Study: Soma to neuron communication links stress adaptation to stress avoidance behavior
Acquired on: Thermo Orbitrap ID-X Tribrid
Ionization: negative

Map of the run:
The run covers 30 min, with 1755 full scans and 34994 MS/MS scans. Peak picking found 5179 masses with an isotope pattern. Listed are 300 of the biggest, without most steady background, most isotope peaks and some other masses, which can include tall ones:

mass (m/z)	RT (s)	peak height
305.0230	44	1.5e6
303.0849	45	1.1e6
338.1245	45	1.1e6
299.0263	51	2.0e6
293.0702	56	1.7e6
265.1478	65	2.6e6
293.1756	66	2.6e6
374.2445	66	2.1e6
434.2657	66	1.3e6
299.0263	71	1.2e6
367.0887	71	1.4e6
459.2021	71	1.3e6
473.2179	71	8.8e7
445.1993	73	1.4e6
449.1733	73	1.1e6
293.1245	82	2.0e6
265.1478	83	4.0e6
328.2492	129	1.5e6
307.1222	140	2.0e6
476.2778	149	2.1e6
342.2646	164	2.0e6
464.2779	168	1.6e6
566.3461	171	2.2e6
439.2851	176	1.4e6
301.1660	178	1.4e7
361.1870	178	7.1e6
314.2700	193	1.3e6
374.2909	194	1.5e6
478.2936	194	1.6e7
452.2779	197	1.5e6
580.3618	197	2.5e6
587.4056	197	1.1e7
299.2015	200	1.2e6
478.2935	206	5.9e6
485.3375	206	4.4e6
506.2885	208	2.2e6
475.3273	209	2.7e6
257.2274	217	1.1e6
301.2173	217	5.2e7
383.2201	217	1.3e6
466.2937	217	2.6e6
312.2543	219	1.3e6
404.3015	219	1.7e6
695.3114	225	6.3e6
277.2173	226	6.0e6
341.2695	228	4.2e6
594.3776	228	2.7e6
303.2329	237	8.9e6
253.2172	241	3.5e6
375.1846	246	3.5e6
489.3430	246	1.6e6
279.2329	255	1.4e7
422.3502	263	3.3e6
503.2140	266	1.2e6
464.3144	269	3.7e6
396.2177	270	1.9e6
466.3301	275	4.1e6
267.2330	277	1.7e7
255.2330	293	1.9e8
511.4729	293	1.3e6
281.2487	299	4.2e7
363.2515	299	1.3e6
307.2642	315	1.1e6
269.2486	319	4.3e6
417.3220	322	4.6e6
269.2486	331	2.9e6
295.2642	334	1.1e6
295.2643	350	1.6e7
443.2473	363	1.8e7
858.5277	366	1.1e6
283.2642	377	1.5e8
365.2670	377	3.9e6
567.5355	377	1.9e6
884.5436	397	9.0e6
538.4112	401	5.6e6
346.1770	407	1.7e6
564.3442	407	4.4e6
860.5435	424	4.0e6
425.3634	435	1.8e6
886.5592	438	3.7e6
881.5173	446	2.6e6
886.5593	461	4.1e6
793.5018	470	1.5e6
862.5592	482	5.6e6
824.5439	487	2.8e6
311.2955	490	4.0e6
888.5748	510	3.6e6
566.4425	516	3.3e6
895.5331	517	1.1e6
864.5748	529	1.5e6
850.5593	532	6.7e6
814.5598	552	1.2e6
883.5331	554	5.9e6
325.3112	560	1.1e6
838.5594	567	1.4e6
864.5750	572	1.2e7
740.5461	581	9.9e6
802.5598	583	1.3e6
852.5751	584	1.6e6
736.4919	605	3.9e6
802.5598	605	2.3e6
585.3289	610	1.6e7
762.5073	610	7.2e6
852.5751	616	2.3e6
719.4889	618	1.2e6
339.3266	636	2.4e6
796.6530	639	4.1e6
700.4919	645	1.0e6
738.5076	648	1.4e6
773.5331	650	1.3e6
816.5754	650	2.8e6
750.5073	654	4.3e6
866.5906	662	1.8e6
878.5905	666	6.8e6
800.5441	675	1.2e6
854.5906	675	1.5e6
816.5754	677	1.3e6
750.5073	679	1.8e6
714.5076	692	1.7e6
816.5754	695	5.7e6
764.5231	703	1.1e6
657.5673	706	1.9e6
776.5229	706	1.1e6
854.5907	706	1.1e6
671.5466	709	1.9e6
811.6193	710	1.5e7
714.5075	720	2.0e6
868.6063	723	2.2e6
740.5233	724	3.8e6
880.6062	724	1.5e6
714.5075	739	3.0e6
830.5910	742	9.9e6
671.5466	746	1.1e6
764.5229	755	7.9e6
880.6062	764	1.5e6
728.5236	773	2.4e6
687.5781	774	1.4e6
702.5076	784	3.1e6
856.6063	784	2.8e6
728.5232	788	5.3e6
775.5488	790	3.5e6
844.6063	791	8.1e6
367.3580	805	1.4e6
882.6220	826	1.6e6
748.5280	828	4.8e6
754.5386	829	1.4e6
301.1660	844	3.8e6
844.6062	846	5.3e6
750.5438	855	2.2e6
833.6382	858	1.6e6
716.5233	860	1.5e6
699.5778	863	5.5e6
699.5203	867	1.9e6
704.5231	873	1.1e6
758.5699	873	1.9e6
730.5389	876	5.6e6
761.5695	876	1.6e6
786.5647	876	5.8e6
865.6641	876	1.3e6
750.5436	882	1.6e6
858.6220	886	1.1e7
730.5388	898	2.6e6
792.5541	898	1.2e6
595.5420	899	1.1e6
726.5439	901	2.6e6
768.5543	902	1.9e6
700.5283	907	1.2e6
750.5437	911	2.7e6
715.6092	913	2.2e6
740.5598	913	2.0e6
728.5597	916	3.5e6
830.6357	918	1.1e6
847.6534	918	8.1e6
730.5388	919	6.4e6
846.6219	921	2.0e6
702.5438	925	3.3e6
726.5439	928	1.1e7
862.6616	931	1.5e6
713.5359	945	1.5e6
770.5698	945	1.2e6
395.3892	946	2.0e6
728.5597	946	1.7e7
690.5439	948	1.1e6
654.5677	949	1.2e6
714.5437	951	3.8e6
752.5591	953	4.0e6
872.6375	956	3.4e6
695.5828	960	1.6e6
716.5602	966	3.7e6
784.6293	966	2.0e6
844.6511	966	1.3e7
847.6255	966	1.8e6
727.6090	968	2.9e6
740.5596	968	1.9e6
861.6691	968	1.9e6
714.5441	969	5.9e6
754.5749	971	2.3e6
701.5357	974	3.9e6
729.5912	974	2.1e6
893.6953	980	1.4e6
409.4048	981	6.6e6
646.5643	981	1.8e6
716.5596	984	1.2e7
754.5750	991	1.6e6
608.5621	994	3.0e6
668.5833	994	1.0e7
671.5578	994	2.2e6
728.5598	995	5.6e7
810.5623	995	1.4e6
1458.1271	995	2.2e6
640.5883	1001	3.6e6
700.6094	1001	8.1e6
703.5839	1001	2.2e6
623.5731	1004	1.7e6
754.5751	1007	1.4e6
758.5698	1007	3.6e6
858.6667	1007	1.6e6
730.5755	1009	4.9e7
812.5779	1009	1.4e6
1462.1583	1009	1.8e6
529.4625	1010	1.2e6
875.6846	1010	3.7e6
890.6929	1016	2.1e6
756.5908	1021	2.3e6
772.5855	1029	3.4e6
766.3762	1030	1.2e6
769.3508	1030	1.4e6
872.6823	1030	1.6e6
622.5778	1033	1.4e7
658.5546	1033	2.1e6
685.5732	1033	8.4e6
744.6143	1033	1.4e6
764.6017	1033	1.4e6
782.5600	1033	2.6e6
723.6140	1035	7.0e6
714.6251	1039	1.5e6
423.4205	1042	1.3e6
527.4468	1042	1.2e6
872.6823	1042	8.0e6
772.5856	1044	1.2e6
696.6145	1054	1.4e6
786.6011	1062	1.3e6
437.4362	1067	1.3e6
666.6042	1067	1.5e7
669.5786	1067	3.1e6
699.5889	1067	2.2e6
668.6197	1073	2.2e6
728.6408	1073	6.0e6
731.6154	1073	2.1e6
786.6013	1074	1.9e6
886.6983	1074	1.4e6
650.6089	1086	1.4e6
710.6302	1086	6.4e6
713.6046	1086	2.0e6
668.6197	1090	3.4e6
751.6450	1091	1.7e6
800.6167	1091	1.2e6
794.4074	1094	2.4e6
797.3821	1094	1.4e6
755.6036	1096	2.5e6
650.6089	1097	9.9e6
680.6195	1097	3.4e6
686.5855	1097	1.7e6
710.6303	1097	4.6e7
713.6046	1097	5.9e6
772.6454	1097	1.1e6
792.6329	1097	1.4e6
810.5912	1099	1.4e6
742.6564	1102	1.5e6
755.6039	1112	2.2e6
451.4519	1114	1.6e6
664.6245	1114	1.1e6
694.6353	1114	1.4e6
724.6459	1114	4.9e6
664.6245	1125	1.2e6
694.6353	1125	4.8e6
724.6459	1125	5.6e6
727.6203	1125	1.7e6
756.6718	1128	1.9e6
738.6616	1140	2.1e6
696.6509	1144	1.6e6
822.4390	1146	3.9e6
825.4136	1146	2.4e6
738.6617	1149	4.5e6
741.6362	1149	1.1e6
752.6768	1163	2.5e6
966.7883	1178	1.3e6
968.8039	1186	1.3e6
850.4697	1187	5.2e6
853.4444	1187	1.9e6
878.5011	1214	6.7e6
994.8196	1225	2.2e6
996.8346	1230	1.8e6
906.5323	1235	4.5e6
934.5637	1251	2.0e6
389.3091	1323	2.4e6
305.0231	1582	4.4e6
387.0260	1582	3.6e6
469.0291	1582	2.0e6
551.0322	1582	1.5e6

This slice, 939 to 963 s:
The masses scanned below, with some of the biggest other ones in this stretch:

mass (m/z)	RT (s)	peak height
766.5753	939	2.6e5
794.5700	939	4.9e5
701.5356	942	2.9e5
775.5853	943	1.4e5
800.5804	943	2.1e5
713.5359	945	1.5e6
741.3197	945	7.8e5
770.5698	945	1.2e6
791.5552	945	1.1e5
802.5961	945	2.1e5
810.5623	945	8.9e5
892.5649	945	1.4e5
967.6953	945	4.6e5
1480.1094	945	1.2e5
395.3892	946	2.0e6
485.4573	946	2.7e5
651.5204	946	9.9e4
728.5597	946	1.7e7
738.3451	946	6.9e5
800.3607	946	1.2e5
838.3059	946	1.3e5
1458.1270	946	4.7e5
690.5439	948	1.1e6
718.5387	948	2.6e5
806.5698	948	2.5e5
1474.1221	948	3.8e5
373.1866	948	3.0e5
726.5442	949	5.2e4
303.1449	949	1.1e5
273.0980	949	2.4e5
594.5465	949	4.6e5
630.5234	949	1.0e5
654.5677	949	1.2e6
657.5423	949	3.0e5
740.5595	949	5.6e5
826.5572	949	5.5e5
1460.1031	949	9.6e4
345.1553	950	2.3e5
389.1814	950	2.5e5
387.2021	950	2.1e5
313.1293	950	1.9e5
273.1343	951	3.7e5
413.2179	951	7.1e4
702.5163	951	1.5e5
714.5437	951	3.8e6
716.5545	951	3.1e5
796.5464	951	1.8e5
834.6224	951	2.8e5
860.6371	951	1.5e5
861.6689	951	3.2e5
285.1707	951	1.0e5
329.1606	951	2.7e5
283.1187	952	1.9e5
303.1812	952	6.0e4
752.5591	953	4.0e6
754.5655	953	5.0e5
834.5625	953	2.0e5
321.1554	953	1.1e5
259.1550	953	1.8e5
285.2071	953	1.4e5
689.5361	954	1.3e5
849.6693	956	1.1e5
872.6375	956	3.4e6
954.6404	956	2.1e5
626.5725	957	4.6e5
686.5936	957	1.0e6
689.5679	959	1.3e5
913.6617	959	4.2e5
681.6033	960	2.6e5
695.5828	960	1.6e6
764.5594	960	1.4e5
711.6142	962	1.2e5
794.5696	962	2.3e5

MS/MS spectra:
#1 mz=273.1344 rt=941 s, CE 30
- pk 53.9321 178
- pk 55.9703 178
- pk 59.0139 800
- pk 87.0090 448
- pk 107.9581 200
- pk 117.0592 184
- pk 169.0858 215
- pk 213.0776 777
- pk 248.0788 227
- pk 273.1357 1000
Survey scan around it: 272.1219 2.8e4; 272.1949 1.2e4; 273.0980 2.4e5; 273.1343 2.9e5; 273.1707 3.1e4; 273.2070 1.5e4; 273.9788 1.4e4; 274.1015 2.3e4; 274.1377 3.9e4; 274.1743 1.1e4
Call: Composition C13H21O6-; not identified further. A better scan would help confirm this. Confidence 0.98. The spectrum may be mixed.
Peaks: 59.0139 = C2H3O2-; 87.0090 = C3H3O3-; 213.0776 = C10H13O5-; 273.1357 = C13H21O6- precursor

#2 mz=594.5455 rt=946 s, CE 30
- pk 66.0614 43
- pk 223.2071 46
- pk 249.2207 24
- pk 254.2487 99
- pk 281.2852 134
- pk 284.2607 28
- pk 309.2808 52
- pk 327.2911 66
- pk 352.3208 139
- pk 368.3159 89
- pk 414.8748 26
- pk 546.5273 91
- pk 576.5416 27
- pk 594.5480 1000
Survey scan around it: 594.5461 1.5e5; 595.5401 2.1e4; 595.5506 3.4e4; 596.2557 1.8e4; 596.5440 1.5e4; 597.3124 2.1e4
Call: Composition C37H72NO4-; not identified further. Confidence 1.00.
Peaks: 223.2071 = C15H27O-; 254.2487 = C16H32NO-; 281.2852 = C19H37O-; 309.2808 = C20H37O2-; 327.2911 = C20H39O3-; 546.5273 = C36H68NO2-; 594.5480 = C37H72NO4- precursor

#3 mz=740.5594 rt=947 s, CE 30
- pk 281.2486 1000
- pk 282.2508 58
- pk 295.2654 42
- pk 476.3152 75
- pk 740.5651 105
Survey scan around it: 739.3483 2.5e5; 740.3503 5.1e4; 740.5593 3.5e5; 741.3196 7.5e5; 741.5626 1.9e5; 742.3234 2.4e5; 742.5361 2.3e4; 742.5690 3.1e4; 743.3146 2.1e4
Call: Tentative composition C42H79NO7P-.
Peaks: 281.2486 = C18H33O2-; 476.3152 = C24H47NO6P-; 740.5651 = C42H79NO7P- precursor

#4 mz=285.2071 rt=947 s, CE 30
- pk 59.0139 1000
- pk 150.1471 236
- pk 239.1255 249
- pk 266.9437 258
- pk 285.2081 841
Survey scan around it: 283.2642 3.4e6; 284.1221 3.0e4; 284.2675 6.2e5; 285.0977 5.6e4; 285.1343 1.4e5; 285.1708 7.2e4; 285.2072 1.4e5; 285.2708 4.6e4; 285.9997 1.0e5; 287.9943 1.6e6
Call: Composition C16H29O4-; not identified further. Confidence 0.94.
Peaks: 59.0139 = C2H3O2-; 285.2081 = C16H29O4- precursor

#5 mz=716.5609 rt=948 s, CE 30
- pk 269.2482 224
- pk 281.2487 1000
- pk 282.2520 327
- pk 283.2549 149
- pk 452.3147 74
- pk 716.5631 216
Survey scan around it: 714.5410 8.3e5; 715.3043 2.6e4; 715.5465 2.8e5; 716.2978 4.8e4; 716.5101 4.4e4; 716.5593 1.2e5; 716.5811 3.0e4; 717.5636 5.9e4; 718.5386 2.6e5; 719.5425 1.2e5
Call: Ion C40H79NO7P-, likely [M-H]- of C40H80NO7P; structure open. Confidence 0.98. Likely class: Glycerophospholipids.
Peaks: 269.2482 = C17H33O2-; 281.2487 = C18H33O2-; 452.3147 = C22H47NO6P-; 716.5631 = C40H79NO7P- precursor

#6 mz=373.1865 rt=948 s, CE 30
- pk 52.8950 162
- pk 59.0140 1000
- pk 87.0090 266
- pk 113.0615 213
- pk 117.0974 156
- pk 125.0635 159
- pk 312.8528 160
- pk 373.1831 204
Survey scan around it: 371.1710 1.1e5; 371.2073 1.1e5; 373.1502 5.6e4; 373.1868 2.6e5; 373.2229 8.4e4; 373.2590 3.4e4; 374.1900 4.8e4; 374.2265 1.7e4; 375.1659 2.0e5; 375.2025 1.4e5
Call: Composition C18H29O8-; not identified further. Confidence 0.98.
Peaks: 59.0140 = C2H3O2-; 87.0090 = C3H3O3-; 113.0615 = C6H9O2-; 373.1831 = C18H29O8- precursor

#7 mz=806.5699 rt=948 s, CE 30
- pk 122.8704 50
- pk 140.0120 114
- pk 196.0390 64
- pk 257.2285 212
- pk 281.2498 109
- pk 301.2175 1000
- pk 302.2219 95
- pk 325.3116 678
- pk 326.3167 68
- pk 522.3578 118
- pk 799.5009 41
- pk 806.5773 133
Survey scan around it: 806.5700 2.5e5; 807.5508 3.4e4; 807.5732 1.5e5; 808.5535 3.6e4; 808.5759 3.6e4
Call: Fragments are those of a phosphatidylethanolamine. Mass fits PE 20:5_21:0, C46H82NO8P, as [M-H]-. Double-bond positions are not determined.
Peaks: 140.0120 = C2H7NO4P-; 196.0390 = C5H11NO5P-; 257.2285 = C19H29-; 301.2175 = C20H29O2-; 325.3116 = C21H41O2-; 522.3578 = C26H53NO7P-; 806.5773 = C46H81NO8P- precursor

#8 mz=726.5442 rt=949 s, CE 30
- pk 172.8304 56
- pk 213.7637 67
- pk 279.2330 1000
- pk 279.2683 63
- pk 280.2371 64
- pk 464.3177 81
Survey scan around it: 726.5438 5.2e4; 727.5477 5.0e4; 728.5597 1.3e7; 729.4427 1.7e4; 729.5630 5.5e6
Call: Ion C41H77NO7P-, likely [M-H]- of C41H78NO7P; structure open. Confidence 0.98. Likely class: Glycerophospholipids.
Peaks: 279.2330 = C18H31O2-

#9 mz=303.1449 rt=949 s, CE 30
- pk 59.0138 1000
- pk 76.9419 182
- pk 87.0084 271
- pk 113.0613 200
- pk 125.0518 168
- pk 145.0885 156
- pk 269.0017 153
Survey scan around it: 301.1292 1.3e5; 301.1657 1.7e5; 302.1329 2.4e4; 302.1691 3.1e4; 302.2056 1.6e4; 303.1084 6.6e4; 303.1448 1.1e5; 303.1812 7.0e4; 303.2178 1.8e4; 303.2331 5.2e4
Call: Tentative composition C14H23O7-. Confidence 0.57. The spectrum may be mixed.
Peaks: 59.0138 = C2H3O2-; 87.0084 = C3H3O3-; 113.0613 = C6H9O2-

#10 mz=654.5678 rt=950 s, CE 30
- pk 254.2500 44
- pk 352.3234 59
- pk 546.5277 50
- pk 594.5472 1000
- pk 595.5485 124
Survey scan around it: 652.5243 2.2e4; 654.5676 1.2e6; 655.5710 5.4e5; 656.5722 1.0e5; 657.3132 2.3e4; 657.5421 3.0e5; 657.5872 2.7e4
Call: Composition C39H76NO6-; not identified further. Confidence 0.99.
Peaks: 254.2500 = C16H32NO-; 594.5472 = C37H72NO4-

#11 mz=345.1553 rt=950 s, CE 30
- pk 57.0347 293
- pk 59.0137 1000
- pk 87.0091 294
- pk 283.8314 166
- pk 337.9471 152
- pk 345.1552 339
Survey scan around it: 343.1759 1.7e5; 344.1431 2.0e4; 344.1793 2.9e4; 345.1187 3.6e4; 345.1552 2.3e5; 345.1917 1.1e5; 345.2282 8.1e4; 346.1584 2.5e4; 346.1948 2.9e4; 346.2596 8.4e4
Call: Composition C16H25O8-; not identified further. Confidence 0.90.
Peaks: 57.0347 = C3H5O-; 59.0137 = C2H3O2-; 87.0091 = C3H3O3-; 345.1552 = C16H25O8- precursor

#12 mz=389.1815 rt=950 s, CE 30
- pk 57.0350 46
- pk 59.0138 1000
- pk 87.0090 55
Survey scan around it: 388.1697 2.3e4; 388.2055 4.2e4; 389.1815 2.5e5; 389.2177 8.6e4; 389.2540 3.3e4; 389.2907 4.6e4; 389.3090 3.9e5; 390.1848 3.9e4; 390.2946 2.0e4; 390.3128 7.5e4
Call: Composition C18H29O9-; not identified further. Confidence 0.99.
Peaks: 57.0350 = C3H5O-; 59.0138 = C2H3O2-; 87.0090 = C3H3O3-

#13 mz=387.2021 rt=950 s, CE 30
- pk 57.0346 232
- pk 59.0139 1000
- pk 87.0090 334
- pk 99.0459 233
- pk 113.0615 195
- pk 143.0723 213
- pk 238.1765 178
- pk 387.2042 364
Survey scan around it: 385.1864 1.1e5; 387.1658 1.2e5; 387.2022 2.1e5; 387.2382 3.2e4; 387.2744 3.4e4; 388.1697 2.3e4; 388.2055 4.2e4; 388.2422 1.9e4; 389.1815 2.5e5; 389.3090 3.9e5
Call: Composition C19H31O8-; not identified further. Confidence 1.00.
Peaks: 57.0346 = C3H5O-; 59.0139 = C2H3O2-; 87.0090 = C3H3O3-; 99.0459 = C5H7O2-; 113.0615 = C6H9O2-; 143.0723 = C7H11O3-; 387.2042 = C19H31O8- precursor

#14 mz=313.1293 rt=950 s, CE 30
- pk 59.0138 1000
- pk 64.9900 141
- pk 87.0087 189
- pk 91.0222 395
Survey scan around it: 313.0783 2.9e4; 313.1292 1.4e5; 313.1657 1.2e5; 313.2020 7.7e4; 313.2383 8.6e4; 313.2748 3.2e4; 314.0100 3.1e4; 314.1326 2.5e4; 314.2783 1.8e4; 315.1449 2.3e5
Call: Composition C15H21O7-; not identified further. Another ion of the same compound would help confirm this. Confidence 0.94.
Peaks: 59.0138 = C2H3O2-; 87.0087 = C3H3O3-

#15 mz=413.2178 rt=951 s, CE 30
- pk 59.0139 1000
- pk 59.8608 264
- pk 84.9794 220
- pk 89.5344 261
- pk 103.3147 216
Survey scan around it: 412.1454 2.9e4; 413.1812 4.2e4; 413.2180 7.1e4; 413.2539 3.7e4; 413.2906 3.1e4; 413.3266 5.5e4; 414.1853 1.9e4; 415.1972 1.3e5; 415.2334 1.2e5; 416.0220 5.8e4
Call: Tentative composition C21H33O8-. A better scan would help confirm this. Confidence 0.83. The spectrum may be mixed.
Peaks: 59.0139 = C2H3O2-

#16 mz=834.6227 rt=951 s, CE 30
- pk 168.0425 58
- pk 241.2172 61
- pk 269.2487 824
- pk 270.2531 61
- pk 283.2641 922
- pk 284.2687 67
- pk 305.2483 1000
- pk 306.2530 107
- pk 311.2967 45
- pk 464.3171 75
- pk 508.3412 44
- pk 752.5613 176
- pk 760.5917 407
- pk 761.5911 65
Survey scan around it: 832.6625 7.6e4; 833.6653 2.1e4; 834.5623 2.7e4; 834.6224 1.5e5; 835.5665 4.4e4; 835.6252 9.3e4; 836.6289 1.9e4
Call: [M+CH3COO]- of PC 35:0, C43H86NO8P. Confidence 0.95.
Peaks: 168.0425 = C4H11NO4P-; 241.2172 = C15H29O2-; 269.2487 = C17H33O2-; 283.2641 = C18H35O2-; 305.2483 = C20H33O2-; 508.3412 = C25H51NO7P-; 752.5613 = C43H79NO7P-

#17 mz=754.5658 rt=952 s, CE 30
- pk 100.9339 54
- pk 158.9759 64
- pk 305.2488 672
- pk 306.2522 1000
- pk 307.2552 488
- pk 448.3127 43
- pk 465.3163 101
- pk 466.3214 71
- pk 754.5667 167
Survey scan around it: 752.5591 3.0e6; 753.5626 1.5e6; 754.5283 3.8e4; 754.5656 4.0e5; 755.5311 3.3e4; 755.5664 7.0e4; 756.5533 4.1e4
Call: Tentative composition C43H79NO7P-. The selected precursor is its M+2 isotope peak. Confidence 0.79.

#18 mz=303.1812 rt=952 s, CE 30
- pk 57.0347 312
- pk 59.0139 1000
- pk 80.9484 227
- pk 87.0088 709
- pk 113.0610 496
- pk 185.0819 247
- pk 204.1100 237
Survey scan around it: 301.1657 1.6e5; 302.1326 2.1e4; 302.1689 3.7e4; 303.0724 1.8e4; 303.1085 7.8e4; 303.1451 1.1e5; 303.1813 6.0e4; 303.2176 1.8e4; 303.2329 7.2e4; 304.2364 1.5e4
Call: Composition C15H27O6-; not identified further. A better scan would help confirm this. Confidence 0.96. The spectrum may be mixed.
Peaks: 57.0347 = C3H5O-; 59.0139 = C2H3O2-; 87.0088 = C3H3O3-; 113.0610 = C6H9O2-; 185.0819 = C9H13O4-

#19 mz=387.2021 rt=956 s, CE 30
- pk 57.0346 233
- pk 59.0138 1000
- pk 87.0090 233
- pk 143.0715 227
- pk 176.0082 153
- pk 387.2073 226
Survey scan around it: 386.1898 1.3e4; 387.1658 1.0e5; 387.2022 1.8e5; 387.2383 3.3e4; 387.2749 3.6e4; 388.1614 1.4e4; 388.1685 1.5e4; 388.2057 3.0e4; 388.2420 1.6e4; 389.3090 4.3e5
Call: Composition C19H31O8-; not identified further. Confidence 0.99.
Peaks: 57.0346 = C3H5O-; 59.0138 = C2H3O2-; 87.0090 = C3H3O3-; 143.0715 = C7H11O3-

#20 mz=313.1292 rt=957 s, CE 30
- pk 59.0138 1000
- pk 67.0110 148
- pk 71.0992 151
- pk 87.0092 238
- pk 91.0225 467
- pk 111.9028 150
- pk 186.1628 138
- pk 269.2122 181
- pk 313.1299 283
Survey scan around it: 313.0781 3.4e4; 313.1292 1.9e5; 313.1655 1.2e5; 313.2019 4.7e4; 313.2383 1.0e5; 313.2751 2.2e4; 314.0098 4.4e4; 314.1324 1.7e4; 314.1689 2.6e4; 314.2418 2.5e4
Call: Composition C15H21O7-; not identified further. Another ion of the same compound would help confirm this. Confidence 0.97.
Peaks: 59.0138 = C2H3O2-; 87.0092 = C3H3O3-; 313.1299 = C15H21O7- precursor

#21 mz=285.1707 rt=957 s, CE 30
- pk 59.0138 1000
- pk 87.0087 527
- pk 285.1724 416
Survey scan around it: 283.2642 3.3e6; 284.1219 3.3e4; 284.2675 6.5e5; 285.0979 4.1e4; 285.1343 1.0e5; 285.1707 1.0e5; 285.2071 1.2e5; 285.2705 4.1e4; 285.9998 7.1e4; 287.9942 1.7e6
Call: Composition C15H25O5-; not identified further. Confidence 0.93.
Peaks: 59.0138 = C2H3O2-; 87.0087 = C3H3O3-; 285.1724 = C15H25O5- precursor

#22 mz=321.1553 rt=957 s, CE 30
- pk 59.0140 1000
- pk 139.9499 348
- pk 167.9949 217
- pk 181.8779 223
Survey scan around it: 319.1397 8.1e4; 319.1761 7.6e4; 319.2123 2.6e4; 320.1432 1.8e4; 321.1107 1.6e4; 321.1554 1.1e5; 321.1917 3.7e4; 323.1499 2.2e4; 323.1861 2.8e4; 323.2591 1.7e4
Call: Composition C14H25O8-; not identified further. Confidence 0.90.
Peaks: 59.0140 = C2H3O2-

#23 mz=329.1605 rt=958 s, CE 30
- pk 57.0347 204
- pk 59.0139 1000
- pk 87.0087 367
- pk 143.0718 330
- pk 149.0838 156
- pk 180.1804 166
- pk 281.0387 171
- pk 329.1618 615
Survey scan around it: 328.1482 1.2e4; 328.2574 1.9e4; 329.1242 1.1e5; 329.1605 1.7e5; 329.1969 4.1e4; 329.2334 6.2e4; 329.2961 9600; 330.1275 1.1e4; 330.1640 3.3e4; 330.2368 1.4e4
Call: Composition C16H25O7-; not identified further. Confidence 0.93.
Peaks: 57.0347 = C3H5O-; 59.0139 = C2H3O2-; 87.0087 = C3H3O3-; 143.0718 = C7H11O3-; 329.1618 = C16H25O7- precursor

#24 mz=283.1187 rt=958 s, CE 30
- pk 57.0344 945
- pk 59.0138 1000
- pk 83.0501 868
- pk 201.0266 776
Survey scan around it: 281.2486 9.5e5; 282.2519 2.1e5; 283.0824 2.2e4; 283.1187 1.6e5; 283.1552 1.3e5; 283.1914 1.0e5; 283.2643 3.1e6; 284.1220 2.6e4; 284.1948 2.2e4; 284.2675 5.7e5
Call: Composition C14H19O6-; not identified further. Confidence 0.90.
Peaks: 57.0344 = C3H5O-; 59.0138 = C2H3O2-; 83.0501 = C5H7O-

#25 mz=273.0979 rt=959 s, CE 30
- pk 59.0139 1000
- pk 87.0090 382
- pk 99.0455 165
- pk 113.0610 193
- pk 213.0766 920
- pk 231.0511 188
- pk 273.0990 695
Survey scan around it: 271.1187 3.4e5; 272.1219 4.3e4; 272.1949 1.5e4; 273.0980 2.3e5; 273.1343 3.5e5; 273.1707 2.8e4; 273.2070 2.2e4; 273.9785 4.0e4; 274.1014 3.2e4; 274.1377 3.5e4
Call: Composition C12H17O7-; not identified further. Confidence 0.99.
Peaks: 59.0139 = C2H3O2-; 87.0090 = C3H3O3-; 99.0455 = C5H7O2-; 113.0610 = C6H9O2-; 213.0766 = C10H13O5-; 231.0511 = C9H11O7-; 273.0990 = C12H17O7- precursor

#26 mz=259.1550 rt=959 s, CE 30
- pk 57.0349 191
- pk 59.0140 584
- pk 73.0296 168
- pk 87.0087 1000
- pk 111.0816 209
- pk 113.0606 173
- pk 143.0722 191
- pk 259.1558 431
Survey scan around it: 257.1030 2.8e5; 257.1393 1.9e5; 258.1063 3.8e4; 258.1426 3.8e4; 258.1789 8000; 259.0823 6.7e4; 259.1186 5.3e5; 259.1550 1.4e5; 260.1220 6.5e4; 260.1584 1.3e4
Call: Composition C13H23O5-; not identified further. Confidence 1.00.
Peaks: 57.0349 = C3H5O-; 59.0140 = C2H3O2-; 73.0296 = C3H5O2-; 87.0087 = C3H3O3-; 111.0816 = C7H11O-; 113.0606 = C6H9O2-; 143.0722 = C7H11O3-; 259.1558 = C13H23O5- precursor

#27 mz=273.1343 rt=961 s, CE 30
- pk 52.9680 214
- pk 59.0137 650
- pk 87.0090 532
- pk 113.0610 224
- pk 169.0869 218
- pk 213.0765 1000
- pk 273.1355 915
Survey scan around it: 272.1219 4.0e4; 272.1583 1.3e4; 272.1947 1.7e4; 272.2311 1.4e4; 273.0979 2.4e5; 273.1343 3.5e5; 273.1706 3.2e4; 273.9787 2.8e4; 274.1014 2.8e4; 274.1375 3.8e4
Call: Composition C13H21O6-; not identified further. Confidence 1.00.
Peaks: 59.0137 = C2H3O2-; 87.0090 = C3H3O3-; 113.0610 = C6H9O2-; 169.0869 = C9H13O3-; 213.0765 = C10H13O5-; 273.1355 = C13H21O6- precursor

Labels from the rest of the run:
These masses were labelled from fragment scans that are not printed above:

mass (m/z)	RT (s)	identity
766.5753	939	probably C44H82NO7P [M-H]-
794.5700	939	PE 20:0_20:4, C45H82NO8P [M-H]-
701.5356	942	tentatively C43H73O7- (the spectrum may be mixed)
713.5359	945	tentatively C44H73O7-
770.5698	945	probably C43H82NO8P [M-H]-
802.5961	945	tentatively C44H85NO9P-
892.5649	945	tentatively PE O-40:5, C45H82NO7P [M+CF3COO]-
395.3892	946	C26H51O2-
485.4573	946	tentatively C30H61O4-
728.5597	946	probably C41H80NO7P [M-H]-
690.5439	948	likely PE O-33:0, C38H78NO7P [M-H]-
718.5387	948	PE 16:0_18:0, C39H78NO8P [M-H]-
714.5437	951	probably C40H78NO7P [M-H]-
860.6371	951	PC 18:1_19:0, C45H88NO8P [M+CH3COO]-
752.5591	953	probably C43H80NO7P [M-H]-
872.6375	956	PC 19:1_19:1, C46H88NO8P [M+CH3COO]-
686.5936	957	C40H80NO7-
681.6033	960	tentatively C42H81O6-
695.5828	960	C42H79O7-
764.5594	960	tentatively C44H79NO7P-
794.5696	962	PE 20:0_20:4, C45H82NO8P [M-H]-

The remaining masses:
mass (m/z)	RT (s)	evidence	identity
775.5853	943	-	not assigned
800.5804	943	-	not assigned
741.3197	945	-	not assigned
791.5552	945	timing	probably [M+NO3]- of the molecule that gives 728.5597 (C41H80NO7P)
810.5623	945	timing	probably [M-H+CH3COONa]- of the molecule that gives 728.5597 (C41H80NO7P)
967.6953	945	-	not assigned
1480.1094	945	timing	probably [2M+Na-2H]- of the molecule that gives 728.5597 (C41H80NO7P)
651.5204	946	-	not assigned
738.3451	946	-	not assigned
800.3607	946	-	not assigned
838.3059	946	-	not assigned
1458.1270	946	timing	probably [2M-H]- of the molecule that gives 728.5597 (C41H80NO7P)
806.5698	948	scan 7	PE 20:5_21:0, C46H82NO8P [M-H]-
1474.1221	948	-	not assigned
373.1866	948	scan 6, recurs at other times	C18H29O8- (perhaps background, or a peak's tail)
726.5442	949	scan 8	probably C41H78NO7P [M-H]-
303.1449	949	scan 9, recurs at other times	tentatively C14H23O7- (the spectrum may be mixed) (perhaps background, or a peak's tail)
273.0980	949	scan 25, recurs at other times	C12H17O7- (perhaps background, or a peak's tail)
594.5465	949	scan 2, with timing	probably [M-H]- of the molecule that gives 654.5677 (C37H73NO4)
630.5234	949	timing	probably [M+Cl]- of the molecule that gives 654.5677 (C37H73NO4)
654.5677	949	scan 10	C39H76NO6-, which with 594.5465, 630.5234 and 657.5423 fits [M+CH3COO]- of C37H73NO4
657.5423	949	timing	probably [M+NO3]- of the molecule that gives 654.5677 (C37H73NO4)
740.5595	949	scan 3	tentatively C42H79NO7P-
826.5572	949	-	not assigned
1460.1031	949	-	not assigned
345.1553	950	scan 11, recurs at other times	C16H25O8- (perhaps background, or a peak's tail)
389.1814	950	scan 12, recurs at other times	C18H29O9- (perhaps background, or a peak's tail)
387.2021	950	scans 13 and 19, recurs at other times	C19H31O8- (perhaps background, or a peak's tail)
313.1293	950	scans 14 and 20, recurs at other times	probably C15H21O7- (perhaps background, or a peak's tail)
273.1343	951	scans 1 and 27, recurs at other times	probably C13H21O6- (the spectrum may be mixed) (perhaps background, or a peak's tail)
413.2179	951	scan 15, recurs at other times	tentatively C21H33O8- (the spectrum may be mixed) (perhaps background, or a peak's tail)
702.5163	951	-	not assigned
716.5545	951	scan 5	probably C40H80NO7P [M-H]-
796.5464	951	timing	probably [M-H+CH3COONa]- of the molecule that gives 714.5437 (C40H78NO7P)
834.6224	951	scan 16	PC 35:0, C43H86NO8P [M+CH3COO]-
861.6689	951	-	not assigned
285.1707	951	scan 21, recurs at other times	C15H25O5- (perhaps background, or a peak's tail)
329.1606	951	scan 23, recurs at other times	C16H25O7- (perhaps background, or a peak's tail)
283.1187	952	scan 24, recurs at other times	C14H19O6- (perhaps background, or a peak's tail)
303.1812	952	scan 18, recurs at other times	probably C15H27O6- (the spectrum may be mixed) (perhaps background, or a peak's tail)
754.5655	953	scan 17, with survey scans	probably an isotope peak of 752.5591
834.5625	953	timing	probably [M-H+CH3COONa]- of the molecule that gives 752.5591 (C43H80NO7P)
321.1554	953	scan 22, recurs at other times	C14H25O8- (perhaps background, or a peak's tail)
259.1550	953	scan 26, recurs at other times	C13H23O5- (perhaps background, or a peak's tail)
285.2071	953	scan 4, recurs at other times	C16H29O4- (perhaps background, or a peak's tail)
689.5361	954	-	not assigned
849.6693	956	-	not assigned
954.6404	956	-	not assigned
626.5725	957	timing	probably [M-H]- of the molecule that gives 686.5936 (C38H77NO5)
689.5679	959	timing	probably [M+NO3]- of the molecule that gives 686.5936 (C38H77NO5)
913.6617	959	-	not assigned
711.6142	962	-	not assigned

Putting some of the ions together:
- At 946 s, 5 masses probably come from one molecule, C41H80NO7P: 728.5597 [M-H]-, 791.5552 [M+NO3]-, 810.5623 [M-H+CH3COONa]-, 1458.1270 [2M-H]- and 1480.1094 [2M+Na-2H]-.
- At 949 s, 4 masses probably come from one molecule, C37H73NO4: 654.5677 [M+CH3COO]-, 594.5465 [M-H]-, 630.5234 [M+Cl]- and 657.5423 [M+NO3]-.
- At 951 s, 2 masses probably come from one molecule, C40H78NO7P: 714.5437 [M-H]- and 796.5464 [M-H+CH3COONa]-.
- At 953 s, 2 masses probably come from one molecule, C43H80NO7P: 752.5591 [M-H]- and 834.5625 [M-H+CH3COONa]-.
- At 957 s, 3 masses probably come from one molecule, C38H77NO5: 686.5936 [M+CH3COO]-, 626.5725 [M-H]- and 689.5679 [M+NO3]-.